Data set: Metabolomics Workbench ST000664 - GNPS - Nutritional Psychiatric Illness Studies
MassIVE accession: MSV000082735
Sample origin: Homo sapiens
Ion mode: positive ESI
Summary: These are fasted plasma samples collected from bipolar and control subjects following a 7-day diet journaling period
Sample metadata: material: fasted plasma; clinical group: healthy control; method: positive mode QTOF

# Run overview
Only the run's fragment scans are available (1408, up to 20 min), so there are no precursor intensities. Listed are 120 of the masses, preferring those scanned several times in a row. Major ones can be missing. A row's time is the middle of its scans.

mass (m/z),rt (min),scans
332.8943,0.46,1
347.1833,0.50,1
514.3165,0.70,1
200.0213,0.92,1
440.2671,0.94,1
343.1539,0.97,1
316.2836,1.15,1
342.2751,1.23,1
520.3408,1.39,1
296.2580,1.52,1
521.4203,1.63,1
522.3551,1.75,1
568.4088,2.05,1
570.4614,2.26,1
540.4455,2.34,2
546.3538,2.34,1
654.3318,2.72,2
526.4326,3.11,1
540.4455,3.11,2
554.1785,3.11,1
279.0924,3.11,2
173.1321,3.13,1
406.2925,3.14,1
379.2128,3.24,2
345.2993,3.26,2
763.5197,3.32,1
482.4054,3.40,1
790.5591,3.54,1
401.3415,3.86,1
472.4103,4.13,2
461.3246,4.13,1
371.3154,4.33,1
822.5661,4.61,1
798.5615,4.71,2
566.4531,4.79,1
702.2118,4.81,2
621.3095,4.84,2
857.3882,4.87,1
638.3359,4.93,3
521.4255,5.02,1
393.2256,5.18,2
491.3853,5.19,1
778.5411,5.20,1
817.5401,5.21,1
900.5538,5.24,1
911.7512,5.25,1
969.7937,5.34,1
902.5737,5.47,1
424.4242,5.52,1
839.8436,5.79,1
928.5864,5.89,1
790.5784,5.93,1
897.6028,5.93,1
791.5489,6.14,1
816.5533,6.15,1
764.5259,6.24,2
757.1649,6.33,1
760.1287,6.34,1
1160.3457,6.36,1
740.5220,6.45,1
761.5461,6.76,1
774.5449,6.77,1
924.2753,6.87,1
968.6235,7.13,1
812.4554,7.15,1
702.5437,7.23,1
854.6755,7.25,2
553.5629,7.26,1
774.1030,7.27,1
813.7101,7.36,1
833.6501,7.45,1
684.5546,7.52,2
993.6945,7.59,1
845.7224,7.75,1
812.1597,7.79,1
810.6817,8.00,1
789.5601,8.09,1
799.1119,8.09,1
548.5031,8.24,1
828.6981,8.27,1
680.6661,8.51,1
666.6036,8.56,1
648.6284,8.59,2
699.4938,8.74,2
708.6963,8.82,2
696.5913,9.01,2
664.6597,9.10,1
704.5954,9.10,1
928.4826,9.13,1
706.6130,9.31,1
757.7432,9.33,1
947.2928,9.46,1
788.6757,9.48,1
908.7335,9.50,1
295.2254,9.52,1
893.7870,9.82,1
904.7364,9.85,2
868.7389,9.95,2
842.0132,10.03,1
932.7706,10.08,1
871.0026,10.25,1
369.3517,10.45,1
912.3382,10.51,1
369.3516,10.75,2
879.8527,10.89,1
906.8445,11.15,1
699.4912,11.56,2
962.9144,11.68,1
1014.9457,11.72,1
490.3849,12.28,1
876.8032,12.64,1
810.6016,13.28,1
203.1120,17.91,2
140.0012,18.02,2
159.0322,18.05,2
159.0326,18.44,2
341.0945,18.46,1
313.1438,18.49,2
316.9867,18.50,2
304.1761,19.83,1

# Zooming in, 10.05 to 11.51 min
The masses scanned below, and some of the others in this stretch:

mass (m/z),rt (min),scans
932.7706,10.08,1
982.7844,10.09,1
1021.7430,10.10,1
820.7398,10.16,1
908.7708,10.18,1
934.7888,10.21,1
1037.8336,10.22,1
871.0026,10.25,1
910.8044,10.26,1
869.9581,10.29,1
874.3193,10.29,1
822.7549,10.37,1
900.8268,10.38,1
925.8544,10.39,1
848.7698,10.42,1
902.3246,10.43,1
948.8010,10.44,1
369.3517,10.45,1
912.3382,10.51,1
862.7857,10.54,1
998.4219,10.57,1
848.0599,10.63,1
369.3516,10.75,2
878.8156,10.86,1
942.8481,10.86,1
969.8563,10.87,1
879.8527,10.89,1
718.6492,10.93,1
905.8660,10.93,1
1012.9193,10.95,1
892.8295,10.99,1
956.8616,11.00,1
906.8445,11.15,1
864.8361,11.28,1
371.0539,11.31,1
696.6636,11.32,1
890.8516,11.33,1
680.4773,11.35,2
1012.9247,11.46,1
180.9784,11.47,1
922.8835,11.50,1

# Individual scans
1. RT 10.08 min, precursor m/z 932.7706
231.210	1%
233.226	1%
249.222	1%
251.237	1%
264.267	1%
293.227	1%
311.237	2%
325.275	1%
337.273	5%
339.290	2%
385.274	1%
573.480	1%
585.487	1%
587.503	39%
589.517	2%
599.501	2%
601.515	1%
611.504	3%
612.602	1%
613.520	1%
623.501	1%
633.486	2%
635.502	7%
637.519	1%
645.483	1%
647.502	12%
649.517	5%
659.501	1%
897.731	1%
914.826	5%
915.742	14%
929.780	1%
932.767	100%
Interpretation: Level 3: TG 57:9 | C60H98O6 | [M+NH4]+.

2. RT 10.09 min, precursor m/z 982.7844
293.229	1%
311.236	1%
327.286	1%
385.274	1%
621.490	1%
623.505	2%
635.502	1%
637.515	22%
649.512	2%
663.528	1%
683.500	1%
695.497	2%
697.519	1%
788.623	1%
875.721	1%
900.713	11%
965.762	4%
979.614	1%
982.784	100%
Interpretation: Composition C64H104NO6+; not identified further.

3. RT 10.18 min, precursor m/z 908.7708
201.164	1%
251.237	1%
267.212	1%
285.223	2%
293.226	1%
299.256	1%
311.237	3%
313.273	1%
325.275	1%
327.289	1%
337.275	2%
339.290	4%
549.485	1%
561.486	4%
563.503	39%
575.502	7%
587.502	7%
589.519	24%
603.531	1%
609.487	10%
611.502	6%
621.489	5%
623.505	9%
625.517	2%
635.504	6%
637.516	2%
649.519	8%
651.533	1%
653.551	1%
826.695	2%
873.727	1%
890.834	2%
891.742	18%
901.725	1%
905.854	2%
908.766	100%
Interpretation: Fragments: 891.742 C58H99O6+, 589.519 C38H69O4+, 563.503 C36H67O4+. Lipid: TG 55:7 (C58H98O6, [M+NH4]+).

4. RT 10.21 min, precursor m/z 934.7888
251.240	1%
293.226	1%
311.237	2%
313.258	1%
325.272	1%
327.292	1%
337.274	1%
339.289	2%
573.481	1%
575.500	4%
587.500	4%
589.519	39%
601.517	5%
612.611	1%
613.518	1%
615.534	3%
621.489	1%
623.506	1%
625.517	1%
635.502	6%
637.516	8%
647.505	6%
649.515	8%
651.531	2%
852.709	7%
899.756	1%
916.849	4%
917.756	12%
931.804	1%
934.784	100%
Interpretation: triacylglycerol; TG 57:8; C60H100O6; [M+NH4]+.

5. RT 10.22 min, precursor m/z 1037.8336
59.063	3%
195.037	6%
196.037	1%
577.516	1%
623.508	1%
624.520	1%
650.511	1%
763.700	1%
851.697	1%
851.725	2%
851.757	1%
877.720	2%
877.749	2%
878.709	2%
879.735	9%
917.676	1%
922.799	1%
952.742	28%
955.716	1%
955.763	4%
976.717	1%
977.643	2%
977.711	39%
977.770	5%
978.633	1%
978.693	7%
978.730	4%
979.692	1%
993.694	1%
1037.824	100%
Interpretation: Best ion formula, uncertain: C67H109N2O6+. Another ion of the same compound would help confirm this.

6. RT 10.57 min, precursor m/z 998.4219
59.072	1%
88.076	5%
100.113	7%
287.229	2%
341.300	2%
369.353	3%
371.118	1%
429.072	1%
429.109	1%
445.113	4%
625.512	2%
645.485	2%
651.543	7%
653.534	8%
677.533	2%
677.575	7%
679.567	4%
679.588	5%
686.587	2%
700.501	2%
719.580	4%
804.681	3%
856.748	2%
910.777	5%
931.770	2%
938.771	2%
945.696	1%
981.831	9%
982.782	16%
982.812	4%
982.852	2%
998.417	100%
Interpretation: By mass alone: 100.113 C6H14N+, 88.076 C4H10NO+.

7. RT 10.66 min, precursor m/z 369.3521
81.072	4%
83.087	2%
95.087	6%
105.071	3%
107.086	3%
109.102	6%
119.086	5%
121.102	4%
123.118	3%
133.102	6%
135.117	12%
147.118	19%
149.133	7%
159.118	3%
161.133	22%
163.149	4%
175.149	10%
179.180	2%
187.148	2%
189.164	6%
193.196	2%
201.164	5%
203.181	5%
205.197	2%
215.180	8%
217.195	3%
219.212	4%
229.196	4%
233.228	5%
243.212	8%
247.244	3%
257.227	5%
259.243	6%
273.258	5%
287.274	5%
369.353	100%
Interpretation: Composition C27H45+; not identified further. Likely class: Steroids and steroid derivatives.

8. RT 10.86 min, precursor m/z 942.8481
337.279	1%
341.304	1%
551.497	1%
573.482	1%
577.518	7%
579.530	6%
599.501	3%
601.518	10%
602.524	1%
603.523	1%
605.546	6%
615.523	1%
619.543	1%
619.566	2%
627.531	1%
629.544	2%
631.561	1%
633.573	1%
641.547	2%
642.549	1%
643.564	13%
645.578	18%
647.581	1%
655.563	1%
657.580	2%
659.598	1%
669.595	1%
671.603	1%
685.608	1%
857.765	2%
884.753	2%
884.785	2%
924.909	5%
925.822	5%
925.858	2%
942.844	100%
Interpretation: triacylglycerol; TG 57:4; C60H108O6; [M+NH4]+.

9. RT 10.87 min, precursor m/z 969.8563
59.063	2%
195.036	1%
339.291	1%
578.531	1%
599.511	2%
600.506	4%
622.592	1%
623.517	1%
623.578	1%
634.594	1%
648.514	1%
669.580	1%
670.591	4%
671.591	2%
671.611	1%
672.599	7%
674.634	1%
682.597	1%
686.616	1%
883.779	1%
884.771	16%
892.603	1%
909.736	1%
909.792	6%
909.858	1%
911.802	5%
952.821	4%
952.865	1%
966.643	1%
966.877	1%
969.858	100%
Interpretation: Best ion formula, uncertain: C61H113N2O6+. Another ion of the same compound would help confirm this.

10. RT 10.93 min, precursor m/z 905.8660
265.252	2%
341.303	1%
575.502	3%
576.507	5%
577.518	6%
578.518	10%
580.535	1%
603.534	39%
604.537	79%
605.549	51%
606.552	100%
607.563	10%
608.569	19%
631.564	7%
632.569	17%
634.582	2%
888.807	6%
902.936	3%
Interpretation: Best ion formula, uncertain: C57H113N2O5+. Another ion of the same compound would help confirm this.

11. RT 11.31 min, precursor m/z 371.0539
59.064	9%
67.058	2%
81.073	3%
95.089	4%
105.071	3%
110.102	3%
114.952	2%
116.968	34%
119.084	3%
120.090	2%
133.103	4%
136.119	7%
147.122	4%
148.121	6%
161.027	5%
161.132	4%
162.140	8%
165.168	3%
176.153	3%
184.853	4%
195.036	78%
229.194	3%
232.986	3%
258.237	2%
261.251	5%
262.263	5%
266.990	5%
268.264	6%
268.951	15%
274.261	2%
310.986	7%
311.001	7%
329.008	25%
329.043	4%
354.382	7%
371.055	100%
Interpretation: Likely metal adduct ion. This scan alone may not settle the call.

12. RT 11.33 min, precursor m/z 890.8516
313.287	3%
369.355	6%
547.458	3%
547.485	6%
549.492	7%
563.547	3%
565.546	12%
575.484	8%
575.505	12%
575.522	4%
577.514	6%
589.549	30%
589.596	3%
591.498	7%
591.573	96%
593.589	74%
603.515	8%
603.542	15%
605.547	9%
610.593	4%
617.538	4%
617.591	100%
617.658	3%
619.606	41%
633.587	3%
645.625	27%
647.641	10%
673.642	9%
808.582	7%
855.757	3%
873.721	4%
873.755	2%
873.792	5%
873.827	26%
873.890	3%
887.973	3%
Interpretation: Composition C57H112NO5+; not identified further. Another ion of the same compound would help confirm this.

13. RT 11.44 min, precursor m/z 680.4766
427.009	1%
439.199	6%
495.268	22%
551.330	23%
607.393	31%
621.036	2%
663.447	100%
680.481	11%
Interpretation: Fragment formulas: 607.393 C38H56O4P+, 551.330 C34H48O4P+, 495.268 C30H40O4P+. Composition C42H67NO4P+; not identified further.

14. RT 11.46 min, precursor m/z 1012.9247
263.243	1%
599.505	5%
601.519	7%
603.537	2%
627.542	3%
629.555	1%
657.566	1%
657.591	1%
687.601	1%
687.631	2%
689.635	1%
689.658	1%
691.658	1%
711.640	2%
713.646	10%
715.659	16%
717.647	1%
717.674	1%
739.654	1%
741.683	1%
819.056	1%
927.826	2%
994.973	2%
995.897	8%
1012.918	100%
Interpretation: Lipid: TG 62:4 (C65H118O6, [M+NH4]+).

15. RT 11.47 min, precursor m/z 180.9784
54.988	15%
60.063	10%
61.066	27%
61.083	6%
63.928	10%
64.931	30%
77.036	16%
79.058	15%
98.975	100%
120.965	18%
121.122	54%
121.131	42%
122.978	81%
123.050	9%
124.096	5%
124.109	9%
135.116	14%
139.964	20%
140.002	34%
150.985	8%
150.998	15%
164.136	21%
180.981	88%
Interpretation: Likely inorganic or metal-containing ion. This scan alone may not settle the call.

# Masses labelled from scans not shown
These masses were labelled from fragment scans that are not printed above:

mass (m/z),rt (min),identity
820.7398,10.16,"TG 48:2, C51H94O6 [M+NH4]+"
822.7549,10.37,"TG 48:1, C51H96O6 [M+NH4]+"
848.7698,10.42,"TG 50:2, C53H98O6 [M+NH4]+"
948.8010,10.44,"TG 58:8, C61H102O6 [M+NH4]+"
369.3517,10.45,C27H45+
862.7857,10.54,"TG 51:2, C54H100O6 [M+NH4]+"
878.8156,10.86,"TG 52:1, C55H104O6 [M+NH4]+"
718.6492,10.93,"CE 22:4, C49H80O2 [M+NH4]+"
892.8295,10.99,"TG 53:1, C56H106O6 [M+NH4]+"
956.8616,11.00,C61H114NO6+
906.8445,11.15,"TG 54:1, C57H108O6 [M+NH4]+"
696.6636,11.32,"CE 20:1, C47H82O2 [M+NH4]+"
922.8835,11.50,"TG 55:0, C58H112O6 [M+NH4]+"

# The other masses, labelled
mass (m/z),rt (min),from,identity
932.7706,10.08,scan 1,"TG 57:9, C60H98O6 [M+NH4]+"
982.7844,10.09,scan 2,probably C64H104NO6+
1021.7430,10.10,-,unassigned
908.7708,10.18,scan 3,"TG 55:7, C58H98O6 [M+NH4]+"
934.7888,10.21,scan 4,"TG 57:8, C60H100O6 [M+NH4]+"
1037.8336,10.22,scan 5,tentatively C67H109N2O6+
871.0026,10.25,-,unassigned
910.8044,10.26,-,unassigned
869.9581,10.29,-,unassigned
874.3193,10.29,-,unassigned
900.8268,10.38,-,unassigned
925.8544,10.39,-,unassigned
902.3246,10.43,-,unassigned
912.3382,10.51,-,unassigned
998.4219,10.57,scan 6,unassigned
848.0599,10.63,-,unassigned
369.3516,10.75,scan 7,C27H45+
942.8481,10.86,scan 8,"TG 57:4, C60H108O6 [M+NH4]+"
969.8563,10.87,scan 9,tentatively C61H113N2O6+
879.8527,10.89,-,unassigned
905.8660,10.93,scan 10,tentatively C57H113N2O5+
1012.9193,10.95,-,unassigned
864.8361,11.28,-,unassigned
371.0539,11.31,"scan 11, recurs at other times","probably a metal adduct ion (perhaps background, or a peak's tail)"
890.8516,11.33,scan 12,probably C57H112NO5+
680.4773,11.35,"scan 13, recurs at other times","probably C42H67NO4P+ (perhaps background, or a peak's tail)"
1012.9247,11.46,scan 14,"TG 62:4, C65H118O6 [M+NH4]+"
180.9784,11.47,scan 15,probably an inorganic or metal-containing ion